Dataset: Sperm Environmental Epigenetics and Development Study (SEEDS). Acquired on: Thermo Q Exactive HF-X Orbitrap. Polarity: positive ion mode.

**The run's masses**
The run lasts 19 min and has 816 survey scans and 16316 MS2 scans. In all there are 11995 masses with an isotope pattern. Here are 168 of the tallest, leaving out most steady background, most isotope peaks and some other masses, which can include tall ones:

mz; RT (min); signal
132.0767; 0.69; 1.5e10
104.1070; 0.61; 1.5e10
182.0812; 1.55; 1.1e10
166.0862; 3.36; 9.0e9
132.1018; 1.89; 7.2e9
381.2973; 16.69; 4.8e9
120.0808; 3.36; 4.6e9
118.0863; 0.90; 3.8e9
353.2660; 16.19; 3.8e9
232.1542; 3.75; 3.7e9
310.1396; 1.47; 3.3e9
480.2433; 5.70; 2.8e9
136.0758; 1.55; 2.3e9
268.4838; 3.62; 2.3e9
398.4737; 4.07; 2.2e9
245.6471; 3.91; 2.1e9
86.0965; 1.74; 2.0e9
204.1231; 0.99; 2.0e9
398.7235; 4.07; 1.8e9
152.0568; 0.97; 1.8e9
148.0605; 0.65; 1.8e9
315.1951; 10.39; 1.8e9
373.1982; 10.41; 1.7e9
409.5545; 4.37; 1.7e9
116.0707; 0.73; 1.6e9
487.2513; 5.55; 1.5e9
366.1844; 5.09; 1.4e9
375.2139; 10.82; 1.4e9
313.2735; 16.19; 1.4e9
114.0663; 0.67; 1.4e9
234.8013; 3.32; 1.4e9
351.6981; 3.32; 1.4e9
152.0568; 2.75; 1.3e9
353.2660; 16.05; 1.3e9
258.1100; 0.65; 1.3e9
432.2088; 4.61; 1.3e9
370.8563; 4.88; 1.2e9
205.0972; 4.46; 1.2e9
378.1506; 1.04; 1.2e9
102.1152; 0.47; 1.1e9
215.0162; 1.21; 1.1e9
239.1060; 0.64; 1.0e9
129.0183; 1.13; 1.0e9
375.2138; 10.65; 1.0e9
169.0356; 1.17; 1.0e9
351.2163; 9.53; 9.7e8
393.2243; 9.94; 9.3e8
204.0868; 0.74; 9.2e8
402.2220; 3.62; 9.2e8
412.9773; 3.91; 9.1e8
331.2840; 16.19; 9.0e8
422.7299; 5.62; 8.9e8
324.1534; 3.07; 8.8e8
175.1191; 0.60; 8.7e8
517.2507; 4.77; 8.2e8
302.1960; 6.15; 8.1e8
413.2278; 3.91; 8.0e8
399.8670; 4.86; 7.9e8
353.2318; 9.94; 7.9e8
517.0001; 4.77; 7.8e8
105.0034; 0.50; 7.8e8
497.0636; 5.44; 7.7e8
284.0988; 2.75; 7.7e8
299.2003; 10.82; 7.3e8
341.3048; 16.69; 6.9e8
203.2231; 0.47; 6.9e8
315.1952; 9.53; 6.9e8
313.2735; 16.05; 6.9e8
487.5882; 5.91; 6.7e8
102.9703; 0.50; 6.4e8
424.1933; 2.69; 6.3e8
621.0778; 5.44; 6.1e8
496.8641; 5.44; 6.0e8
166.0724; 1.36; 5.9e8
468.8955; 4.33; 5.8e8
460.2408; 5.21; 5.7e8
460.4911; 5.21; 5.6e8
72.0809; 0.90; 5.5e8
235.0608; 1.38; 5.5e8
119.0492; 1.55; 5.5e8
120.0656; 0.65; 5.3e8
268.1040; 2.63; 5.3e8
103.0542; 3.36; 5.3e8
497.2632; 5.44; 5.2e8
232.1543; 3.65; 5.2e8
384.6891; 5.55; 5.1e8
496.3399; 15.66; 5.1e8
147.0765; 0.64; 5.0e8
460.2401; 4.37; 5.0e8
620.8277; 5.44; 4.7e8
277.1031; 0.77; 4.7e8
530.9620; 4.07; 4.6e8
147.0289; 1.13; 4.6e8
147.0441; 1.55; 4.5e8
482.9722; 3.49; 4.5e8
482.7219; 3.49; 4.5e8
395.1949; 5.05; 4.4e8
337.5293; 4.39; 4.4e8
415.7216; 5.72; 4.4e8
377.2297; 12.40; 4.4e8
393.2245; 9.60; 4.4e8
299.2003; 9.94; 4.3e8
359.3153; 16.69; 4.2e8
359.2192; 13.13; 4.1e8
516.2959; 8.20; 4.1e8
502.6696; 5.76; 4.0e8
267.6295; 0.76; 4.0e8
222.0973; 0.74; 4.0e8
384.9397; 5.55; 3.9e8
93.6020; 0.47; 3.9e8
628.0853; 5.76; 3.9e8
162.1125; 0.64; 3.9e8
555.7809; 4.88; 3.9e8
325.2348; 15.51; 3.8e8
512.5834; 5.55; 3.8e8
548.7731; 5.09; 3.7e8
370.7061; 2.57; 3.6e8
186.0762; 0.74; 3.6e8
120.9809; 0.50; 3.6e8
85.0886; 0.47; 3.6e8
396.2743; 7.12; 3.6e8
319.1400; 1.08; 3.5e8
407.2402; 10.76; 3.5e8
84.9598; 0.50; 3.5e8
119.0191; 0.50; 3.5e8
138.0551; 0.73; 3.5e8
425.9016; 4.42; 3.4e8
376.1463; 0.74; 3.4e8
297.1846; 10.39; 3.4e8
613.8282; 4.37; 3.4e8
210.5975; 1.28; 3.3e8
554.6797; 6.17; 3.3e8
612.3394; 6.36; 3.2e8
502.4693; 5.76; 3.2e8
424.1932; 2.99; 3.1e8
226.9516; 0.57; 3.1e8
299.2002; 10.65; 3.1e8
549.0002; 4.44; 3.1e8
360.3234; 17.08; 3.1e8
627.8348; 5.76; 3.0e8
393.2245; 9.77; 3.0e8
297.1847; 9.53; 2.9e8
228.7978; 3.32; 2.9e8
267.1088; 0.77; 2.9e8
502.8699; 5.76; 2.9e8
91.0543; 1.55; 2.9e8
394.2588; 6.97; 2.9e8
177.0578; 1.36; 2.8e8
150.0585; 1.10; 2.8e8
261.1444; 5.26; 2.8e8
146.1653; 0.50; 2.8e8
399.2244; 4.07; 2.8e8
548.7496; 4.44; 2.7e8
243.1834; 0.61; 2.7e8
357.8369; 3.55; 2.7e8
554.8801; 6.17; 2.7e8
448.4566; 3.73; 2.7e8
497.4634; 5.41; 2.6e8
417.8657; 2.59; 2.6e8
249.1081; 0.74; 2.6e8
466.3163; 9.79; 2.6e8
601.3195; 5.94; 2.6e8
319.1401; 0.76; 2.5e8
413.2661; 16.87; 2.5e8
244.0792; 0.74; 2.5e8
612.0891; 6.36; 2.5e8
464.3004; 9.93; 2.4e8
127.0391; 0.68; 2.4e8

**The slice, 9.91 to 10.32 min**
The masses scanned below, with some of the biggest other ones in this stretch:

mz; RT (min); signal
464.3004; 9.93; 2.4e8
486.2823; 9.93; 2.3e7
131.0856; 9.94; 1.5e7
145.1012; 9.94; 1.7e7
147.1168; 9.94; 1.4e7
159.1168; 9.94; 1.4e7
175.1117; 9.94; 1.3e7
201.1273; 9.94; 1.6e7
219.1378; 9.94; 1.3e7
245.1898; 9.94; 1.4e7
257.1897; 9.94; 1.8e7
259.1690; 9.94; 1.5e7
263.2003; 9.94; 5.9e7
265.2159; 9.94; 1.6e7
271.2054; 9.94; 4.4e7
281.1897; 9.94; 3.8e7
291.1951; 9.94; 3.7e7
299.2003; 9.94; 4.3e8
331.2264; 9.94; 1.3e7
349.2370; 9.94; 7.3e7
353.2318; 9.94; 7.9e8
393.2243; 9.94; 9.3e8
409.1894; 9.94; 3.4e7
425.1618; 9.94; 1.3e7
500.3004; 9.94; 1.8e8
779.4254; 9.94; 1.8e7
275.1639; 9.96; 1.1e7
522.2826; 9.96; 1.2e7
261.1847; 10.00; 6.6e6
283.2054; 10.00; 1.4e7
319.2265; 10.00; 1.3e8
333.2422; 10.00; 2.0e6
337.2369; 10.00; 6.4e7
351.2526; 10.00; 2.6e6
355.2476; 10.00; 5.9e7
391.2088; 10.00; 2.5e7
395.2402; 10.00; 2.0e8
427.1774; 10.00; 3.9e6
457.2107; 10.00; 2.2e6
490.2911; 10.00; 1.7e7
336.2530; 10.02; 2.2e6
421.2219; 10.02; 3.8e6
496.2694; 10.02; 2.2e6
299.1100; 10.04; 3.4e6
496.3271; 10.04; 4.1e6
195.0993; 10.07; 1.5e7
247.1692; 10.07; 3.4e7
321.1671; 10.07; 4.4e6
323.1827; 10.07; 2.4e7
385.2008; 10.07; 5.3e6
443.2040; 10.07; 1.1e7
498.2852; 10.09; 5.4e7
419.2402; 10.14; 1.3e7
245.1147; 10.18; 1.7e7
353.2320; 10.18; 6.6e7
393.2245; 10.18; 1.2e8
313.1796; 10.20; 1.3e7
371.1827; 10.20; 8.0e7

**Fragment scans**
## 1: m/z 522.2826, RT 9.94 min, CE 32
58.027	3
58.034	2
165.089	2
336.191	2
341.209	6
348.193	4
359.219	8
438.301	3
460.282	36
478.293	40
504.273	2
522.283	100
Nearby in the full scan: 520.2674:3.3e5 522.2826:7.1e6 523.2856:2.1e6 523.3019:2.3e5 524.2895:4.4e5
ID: Ion C29H41NNaO6+, likely [M+Na]+ of C29H41NO6; structure open.
Fragment ions: 522.283: C29H41NNaO6+ (precursor); 504.273: C29H39NNaO5+ (H2O lost); 478.293: C28H41NNaO4+ (CO2 lost); 460.282: C28H39NNaO3+ (CH2O3 lost); 438.301: C28H40NO3+ (CHNaO3 lost); 359.219: C20H32NaO4+ (C9H9NO2 lost); 348.193: C21H27NNaO2+ (C8H14O4 lost); 341.209: C20H30NaO3+ (C9H11NO3 lost); 165.089: C8H14NaO2+

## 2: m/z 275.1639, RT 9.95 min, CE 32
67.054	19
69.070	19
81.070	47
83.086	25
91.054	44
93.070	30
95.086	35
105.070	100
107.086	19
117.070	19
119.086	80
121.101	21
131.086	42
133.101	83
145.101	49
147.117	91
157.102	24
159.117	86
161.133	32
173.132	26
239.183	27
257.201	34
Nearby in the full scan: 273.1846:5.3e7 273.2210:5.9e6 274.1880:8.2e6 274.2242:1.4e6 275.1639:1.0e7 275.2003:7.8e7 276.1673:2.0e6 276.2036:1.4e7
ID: Composition C17H23O3+; not identified further.
Fragment ions: 173.132: C13H17+ (C4H6O3 lost); 161.133: C12H17+ (C5H6O3 lost); 159.117: C12H15+ (C5H8O3 lost); 157.102: C12H13+ (C5H10O3 lost); 147.117: C11H15+ (C6H8O3 lost); 145.101: C11H13+ (C6H10O3 lost); 133.101: C10H13+ (C7H10O3 lost); 131.086: C10H11+ (C7H12O3 lost); 121.101: C9H13+ (C8H10O3 lost); 119.086: C9H11+ (C8H12O3 lost); 117.070: C9H9+ (C8H14O3 lost); 107.086: C8H11+ (C9H12O3 lost); 105.070: C8H9+ (C9H14O3 lost); 95.086: C7H11+ (C10H12O3 lost); 93.070: C7H9+ (C10H14O3 lost); 91.054: C7H7+ (C10H16O3 lost); 83.086: C6H11+ (C11H12O3 lost); 81.070: C6H9+ (C11H14O3 lost); 69.070: C5H9+; 67.054: C5H7+

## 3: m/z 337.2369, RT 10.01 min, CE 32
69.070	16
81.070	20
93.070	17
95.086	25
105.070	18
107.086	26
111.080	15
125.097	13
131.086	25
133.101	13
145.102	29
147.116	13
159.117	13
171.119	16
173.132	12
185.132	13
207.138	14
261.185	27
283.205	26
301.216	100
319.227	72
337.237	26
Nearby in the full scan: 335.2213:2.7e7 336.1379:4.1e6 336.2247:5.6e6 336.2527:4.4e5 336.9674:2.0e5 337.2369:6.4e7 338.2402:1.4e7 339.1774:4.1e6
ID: Composition C20H33O4+; not identified further.
Fragment ions: 337.237: C20H33O4+ (precursor); 319.227: C20H31O3+ (H2O lost); 301.216: C20H29O2+ (2 H2O lost); 283.205: C20H27O+ (3 H2O lost); 261.185: C17H25O2+ (C3H8O2 lost); 207.138: C13H19O2+ (C7H14O2 lost); 185.132: C14H17+; 173.132: C13H17+ (C7H16O4 lost); 159.117: C12H15+ (C8H18O4 lost); 147.116: C11H15+ (C9H18O4 lost); 145.102: C11H13+ (C9H20O4 lost); 133.101: C10H13+; 131.086: C10H11+; 125.097: C8H13O+; 111.080: C7H11O+; 107.086: C8H11+; 105.070: C8H9+; 95.086: C7H11+; 93.070: C7H9+; 81.070: C6H9+; 69.070: C5H9+

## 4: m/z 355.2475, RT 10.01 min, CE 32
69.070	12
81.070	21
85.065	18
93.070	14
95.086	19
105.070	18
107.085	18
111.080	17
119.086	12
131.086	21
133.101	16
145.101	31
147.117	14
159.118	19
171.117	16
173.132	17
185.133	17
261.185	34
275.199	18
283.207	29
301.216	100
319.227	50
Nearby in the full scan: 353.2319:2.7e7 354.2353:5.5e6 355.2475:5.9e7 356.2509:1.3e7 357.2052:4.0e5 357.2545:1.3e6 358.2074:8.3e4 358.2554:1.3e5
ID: Composition C20H35O5+; not identified further.
Fragment ions: 319.227: C20H31O3+ (2 H2O lost); 301.216: C20H29O2+ (3 H2O lost); 283.207: C20H27O+; 261.185: C17H25O2+; 185.133: C14H17+; 173.132: C13H17+; 171.117: C13H15+; 147.117: C11H15+; 145.101: C11H13+; 133.101: C10H13+; 131.086: C10H11+; 119.086: C9H11+; 111.080: C7H11O+; 107.085: C8H11+; 105.070: C8H9+; 95.086: C7H11+; 93.070: C7H9+; 85.065: C5H9O+; 81.070: C6H9+; 69.070: C5H9+
Structure candidates for C20H34O5 [M+H]+, most likely first: CC1CCC2(CO)C(C(=O)O)=CCCC2C1(C)CCC(CO)CCO: 0.06; dinoprost, CCCCCC(O)C=CC1C(O)CC(O)C1CC=CCCCC(=O)O: 0.05; other: 0.89

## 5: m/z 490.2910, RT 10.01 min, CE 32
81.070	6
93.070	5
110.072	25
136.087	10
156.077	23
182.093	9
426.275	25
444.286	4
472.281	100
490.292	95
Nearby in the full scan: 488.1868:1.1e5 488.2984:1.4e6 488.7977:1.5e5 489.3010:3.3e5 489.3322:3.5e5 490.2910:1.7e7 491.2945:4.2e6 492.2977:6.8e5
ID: Composition C26H40N3O6+; not identified further.
Fragment ions: 490.292: C26H40N3O6+ (precursor); 472.281: C26H38N3O5+ (H2O lost); 444.286: C25H38N3O4+ (CH2O2 lost); 426.275: C25H36N3O3+ (CH2O2 + H2O lost); 182.093: C8H12N3O2+; 156.077: C6H10N3O2+; 136.087: C7H10N3+; 110.072: C5H8N3+; 93.070: C7H9+; 81.070: C6H9+

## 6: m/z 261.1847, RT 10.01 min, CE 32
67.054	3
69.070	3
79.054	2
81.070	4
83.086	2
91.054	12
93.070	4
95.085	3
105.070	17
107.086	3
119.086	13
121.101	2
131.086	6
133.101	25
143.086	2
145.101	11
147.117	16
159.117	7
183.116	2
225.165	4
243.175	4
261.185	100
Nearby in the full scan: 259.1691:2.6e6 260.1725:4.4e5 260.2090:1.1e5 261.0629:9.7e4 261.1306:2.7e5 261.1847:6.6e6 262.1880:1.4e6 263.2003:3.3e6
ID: Composition C17H25O2+; not identified further.
Fragment ions: 261.185: C17H25O2+ (precursor); 243.175: C17H23O+ (H2O lost); 225.165: C17H21+ (2 H2O lost); 159.117: C12H15+ (C5H10O2 lost); 147.117: C11H15+ (C6H10O2 lost); 145.101: C11H13+ (C6H12O2 lost); 143.086: C11H11+ (C6H14O2 lost); 133.101: C10H13+ (C7H12O2 lost); 131.086: C10H11+ (C7H14O2 lost); 121.101: C9H13+ (C8H12O2 lost); 119.086: C9H11+ (C8H14O2 lost); 107.086: C8H11+ (C9H14O2 lost); 105.070: C8H9+ (C9H16O2 lost); 95.085: C7H11+ (C10H14O2 lost); 93.070: C7H9+ (C10H16O2 lost); 91.054: C7H7+ (C10H18O2 lost); 83.086: C6H11+ (C11H14O2 lost); 81.070: C6H9+ (C11H16O2 lost); 79.054: C6H7+ (C11H18O2 lost); 69.070: C5H9+ (C12H16O2 lost); 67.054: C5H7+ (C12H18O2 lost)

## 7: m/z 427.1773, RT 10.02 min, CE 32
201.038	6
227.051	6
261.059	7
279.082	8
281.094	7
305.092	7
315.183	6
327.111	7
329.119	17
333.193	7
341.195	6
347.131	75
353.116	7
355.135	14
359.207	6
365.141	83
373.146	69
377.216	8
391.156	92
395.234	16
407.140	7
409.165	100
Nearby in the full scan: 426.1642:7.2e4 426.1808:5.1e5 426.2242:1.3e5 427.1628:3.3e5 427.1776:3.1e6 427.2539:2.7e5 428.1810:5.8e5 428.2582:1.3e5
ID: Losses from the precursor: 2 H2O to 391.156, 3 H2O to 373.146. Formula: undetermined. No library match.

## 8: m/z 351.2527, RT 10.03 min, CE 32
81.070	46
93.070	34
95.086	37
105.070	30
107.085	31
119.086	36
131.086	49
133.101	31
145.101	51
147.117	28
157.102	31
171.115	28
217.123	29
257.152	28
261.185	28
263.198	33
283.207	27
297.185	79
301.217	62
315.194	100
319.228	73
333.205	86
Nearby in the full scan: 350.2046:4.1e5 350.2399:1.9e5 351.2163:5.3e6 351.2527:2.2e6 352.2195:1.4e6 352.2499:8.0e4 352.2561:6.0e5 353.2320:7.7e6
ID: Tentative composition C21H35O4+. The spectrum may be mixed.
Fragment ions: 319.228: C20H31O3+ (CH4O lost); 301.217: C20H29O2+; 283.207: C20H27O+; 261.185: C17H25O2+ (C4H10O2 lost); 157.102: C12H13+; 147.117: C11H15+; 145.101: C11H13+; 133.101: C10H13+; 131.086: C10H11+; 119.086: C9H11+; 107.085: C8H11+; 105.070: C8H9+; 95.086: C7H11+; 93.070: C7H9+; 81.070: C6H9+

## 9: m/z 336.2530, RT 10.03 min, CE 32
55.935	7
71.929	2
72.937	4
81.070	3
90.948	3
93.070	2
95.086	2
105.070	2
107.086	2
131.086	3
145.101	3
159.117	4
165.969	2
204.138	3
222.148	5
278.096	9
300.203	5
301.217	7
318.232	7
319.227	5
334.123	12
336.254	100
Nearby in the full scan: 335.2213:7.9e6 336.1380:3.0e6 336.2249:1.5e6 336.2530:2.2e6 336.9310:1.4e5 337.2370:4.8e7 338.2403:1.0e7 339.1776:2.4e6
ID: Tentative composition C20H34NO3+. The spectrum may be mixed.

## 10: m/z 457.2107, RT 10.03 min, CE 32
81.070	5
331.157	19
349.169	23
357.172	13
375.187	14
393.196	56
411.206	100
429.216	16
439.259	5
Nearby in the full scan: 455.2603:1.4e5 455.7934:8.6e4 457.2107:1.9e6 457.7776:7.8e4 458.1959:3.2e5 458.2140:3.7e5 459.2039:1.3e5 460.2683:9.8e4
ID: Losses from the precursor: CO to 429.216, CH2O2 to 411.206, CH2O2 + H2O to 393.196. Formula: undetermined. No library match.

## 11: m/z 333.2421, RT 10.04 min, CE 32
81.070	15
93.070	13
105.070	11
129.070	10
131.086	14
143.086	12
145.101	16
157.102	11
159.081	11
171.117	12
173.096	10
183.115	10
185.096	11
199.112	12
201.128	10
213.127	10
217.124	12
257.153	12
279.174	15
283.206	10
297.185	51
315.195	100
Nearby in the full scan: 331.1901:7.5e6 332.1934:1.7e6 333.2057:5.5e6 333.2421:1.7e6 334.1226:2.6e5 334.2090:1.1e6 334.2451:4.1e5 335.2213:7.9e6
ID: Tentative composition C21H33O3+. The spectrum may be mixed.

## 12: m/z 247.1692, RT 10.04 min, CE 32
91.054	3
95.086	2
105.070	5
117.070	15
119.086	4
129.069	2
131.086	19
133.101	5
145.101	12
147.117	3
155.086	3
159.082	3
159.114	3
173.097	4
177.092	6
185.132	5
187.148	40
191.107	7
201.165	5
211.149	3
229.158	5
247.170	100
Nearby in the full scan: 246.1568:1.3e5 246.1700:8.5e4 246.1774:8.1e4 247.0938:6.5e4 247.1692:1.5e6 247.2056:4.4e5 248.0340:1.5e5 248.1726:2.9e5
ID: Composition C16H23O2+; not identified further.
Fragment ions: 247.170: C16H23O2+ (precursor); 211.149: C16H19+ (2 H2O lost); 201.165: C15H21+ (CH2O2 lost); 191.107: C12H15O2+ (C4H8 lost); 187.148: C14H19+ (C2H4O2 lost); 185.132: C14H17+ (C2H6O2 lost); 177.092: C11H13O2+ (C5H10 lost); 173.097: C12H13O+ (C4H10O lost); 147.117: C11H15+ (C5H8O2 lost); 145.101: C11H13+ (C5H10O2 lost); 133.101: C10H13+ (C6H10O2 lost); 131.086: C10H11+ (C6H12O2 lost); 129.069: C10H9+ (C6H14O2 lost); 119.086: C9H11+ (C7H12O2 lost); 117.070: C9H9+ (C7H14O2 lost); 105.070: C8H9+ (C8H14O2 lost); 95.086: C7H11+ (C9H12O2 lost); 91.054: C7H7+ (C9H16O2 lost)

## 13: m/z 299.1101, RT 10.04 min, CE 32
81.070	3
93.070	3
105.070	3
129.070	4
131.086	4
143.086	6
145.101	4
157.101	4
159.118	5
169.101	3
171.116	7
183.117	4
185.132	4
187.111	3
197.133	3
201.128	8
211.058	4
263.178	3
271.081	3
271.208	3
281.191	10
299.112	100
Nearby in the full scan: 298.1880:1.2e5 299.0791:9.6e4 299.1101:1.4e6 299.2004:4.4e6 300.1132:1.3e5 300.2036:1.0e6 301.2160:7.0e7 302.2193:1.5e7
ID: Tentative composition C12H20NaO7+. The spectrum may be mixed.
Fragment ions: 299.112: C12H20NaO7+ (precursor); 211.058: C8H12NaO5+ (C4H8O2 lost); 157.101: C12H13+; 145.101: C11H13+; 143.086: C11H11+; 131.086: C10H11+; 129.070: C10H9+; 105.070: C8H9+; 93.070: C7H9+; 81.070: C6H9+

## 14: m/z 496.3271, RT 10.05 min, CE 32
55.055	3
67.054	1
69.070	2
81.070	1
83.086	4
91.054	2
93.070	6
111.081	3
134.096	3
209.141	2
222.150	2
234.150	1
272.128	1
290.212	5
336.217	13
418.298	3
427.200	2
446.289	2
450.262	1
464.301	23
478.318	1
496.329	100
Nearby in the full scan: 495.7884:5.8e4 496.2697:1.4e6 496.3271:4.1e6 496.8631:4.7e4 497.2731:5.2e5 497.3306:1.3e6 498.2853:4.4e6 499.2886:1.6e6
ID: Ion C27H46NO7+, likely [M+H]+ of C27H45NO7; structure open.
Fragment ions: 496.329: C27H46NO7+ (precursor); 478.318: C27H44NO6+ (H2O lost); 464.301: C26H42NO6+ (CH4O lost); 336.217: C19H30NO4+ (C8H16O3 lost); 290.212: C18H28NO2+; 272.128: C16H18NO3+; 234.150: C14H20NO2+; 134.096: C9H12N+; 111.081: C7H11O+; 93.070: C7H9+; 91.054: C7H7+; 83.086: C6H11+; 81.070: C6H9+; 69.070: C5H9+; 67.054: C5H7+; 55.055: C4H7+

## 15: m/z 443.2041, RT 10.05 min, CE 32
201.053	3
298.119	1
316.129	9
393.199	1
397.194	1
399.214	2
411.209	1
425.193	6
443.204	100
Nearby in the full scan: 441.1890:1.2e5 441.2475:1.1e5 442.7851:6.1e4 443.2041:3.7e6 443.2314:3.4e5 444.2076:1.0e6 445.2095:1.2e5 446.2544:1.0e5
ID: Tentative composition C23H32NaO7+.
Fragment ions: 443.204: C23H32NaO7+ (precursor); 425.193: C23H30NaO6+ (H2O lost); 399.214: C22H32NaO5+ (CO2 lost); 316.129: C16H21NaO5+•; 201.053: C10H10NaO3+
Structure candidates for C23H32O7 [M+Na]+, most likely first: O=C(O)C1(CCCCCc2cc(O)c(CCCCC3(C(=O)O)CC3)c(O)c2O)CC1: 0.10; O=C(O)C1(CCCCCc2c(O)cc(CCCCC3(C(=O)O)CC3)c(O)c2O)CC1: 0.10; O=C(O)C1(CCCCCc2c(O)c(O)cc(CCCCC3(C(=O)O)CC3)c2O)CC1: 0.09; O=C(O)C1(CCCCCc2c(O)c(O)cc(O)c2CCCCC2(C(=O)O)CC2)CC1: 0.09; O=C(O)C1(CCCCCc2c(CCCCC3(C(=O)O)CC3)cc(O)c(O)c2O)CC1: 0.08; other: 0.54

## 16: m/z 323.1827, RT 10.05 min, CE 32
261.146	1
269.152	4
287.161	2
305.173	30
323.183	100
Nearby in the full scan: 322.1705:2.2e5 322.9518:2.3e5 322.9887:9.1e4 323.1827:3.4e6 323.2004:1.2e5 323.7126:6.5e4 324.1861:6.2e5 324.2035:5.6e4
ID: Tentative composition C16H28NaO5+.
Fragment ions: 323.183: C16H28NaO5+ (precursor); 305.173: C16H26NaO4+ (H2O lost); 261.146: C14H22NaO3+ (C2H6O2 lost)
Structure candidates for C16H28O5 [M+Na]+, most likely first: Tetranor-PGF1alpha, CCCCCC(O)C=CC1C(O)CC(O)C1CCC(=O)O: 0.38; other: 0.62

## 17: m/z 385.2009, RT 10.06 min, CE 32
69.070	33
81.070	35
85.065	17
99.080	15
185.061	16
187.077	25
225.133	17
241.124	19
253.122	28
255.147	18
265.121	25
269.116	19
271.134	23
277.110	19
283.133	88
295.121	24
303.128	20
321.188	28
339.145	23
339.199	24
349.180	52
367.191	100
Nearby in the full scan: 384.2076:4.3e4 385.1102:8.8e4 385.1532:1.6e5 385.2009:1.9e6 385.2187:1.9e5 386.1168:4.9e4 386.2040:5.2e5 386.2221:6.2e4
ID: Losses from the precursor: H2O to 367.191, 2 H2O to 349.180. Small ions: 99.080 C6H11O+, 85.065 C5H9O+, 81.070 C6H9+, 69.070 C5H9+. Formula: undetermined. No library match.

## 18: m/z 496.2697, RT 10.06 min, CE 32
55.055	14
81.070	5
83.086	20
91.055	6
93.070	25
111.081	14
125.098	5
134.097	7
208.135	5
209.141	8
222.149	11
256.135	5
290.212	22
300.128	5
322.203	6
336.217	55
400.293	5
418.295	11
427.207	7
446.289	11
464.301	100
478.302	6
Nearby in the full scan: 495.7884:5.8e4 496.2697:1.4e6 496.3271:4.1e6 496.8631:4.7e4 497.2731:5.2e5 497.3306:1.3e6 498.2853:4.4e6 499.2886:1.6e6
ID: Ion C29H38NO6+, likely [M+H]+ of C29H37NO6; structure open. A better scan would help confirm this. The spectrum may be mixed.
Fragment ions: 336.217: C19H30NO4+ (C10H8O2 lost); 290.212: C18H28NO2+; 222.149: C13H20NO2+; 134.097: C9H12N+; 111.081: C7H11O+; 93.070: C7H9+; 91.055: C7H7+; 83.086: C6H11+; 81.070: C6H9+; 55.055: C4H7+

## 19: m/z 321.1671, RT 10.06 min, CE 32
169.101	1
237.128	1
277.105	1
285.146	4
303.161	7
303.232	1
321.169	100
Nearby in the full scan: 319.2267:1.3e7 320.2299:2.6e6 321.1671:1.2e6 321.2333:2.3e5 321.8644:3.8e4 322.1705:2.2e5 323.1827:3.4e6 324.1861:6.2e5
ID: Tentative composition C16H26NaO5+. A better scan would help confirm this.

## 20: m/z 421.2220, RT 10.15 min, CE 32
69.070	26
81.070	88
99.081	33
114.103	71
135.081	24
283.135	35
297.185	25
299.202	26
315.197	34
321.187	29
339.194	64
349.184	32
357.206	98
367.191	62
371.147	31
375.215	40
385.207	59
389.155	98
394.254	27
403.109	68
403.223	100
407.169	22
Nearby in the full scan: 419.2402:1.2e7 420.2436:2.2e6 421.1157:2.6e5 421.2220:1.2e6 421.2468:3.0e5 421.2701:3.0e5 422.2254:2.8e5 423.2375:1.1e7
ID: Losses from the precursor: 3 H2O to 367.191, CH2O2 + H2O to 357.206. Small ions: 135.081 C9H11O+, 114.103 C5H12N3+, 99.081 C6H11O+, 81.070 C6H9+, 69.070 C5H9+. Formula: undetermined. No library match.

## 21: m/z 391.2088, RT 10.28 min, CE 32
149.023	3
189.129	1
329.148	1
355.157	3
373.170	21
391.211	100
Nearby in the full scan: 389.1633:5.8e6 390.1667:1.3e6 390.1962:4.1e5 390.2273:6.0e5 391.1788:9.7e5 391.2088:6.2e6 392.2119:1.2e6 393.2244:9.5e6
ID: Composition C20H32NaO6+; not identified further. A better scan would help confirm this.

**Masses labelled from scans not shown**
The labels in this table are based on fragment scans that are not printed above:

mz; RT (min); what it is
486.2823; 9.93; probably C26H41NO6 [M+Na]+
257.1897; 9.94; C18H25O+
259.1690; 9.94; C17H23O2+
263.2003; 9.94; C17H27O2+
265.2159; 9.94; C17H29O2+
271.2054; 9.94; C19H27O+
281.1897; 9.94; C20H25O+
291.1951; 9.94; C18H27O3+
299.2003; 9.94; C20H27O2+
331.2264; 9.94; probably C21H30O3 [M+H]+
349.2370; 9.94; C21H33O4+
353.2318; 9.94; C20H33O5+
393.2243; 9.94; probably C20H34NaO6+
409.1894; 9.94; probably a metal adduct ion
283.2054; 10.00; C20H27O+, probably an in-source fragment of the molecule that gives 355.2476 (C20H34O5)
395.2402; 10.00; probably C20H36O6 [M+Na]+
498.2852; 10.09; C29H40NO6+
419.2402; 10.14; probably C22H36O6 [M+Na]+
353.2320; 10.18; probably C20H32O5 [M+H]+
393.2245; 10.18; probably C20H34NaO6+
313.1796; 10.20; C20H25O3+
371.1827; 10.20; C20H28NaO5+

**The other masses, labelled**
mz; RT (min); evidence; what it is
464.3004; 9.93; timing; probably [M+H]+ of the molecule that gives 486.2823 (C26H41NO6)
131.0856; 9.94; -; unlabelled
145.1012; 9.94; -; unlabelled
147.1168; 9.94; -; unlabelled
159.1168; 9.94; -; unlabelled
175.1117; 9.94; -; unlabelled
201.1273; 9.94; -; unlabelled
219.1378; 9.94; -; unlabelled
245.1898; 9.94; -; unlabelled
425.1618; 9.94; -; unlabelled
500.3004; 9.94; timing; probably [M+H]+ of the molecule that gives 522.2826 (C29H41NO6)
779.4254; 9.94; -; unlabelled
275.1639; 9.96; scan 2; C17H23O3+
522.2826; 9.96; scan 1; probably C29H41NO6 [M+Na]+
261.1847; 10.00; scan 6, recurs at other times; C17H25O2+ (perhaps background, or a peak's tail)
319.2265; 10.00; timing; probably [M+H-2H2O]+ of the molecule that gives 355.2476 (C20H34O5)
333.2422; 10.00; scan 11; tentatively C21H33O3+ (the spectrum may be mixed)
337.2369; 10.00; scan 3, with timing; probably [M+H-H2O]+ of the molecule that gives 355.2476 (C20H34O5)
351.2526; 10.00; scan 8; tentatively C21H35O4+ (the spectrum may be mixed)
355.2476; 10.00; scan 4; C20H35O5+, which with 337.2369, 319.2265 and 283.2054 fits [M+H]+ of C20H34O5
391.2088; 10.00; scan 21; probably C20H32NaO6+
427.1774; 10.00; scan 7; unlabelled
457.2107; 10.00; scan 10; unlabelled
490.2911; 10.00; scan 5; C26H40N3O6+
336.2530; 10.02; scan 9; tentatively C20H34NO3+ (the spectrum may be mixed)
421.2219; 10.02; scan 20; unlabelled
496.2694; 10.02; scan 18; probably C29H37NO6 [M+H]+ (the spectrum may be mixed)
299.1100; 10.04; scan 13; tentatively C12H20NaO7+ (the spectrum may be mixed)
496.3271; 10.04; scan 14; probably C27H45NO7 [M+H]+
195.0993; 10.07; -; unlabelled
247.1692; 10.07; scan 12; C16H23O2+
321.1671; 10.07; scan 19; tentatively C16H26NaO5+
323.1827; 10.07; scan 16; tentatively C16H28NaO5+
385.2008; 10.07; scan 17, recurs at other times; unlabelled (perhaps background, or a peak's tail)
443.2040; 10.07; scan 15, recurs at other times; tentatively C23H32NaO7+ (perhaps background, or a peak's tail)
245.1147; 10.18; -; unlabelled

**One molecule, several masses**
- At 9.93 min, 2 masses probably come from one molecule, C26H41NO6: 486.2823 [M+Na]+ and 464.3004 [M+H]+.
- At 9.96 min, 2 masses probably come from one molecule, C29H41NO6: 522.2826 [M+Na]+ and 500.3004 [M+H]+.
- At 10.00 min, 4 masses probably come from one molecule, C20H34O5: 355.2476 [M+H]+, 337.2369 [M+H-H2O]+, 319.2265 [M+H-2H2O]+ and 283.2054 fragment.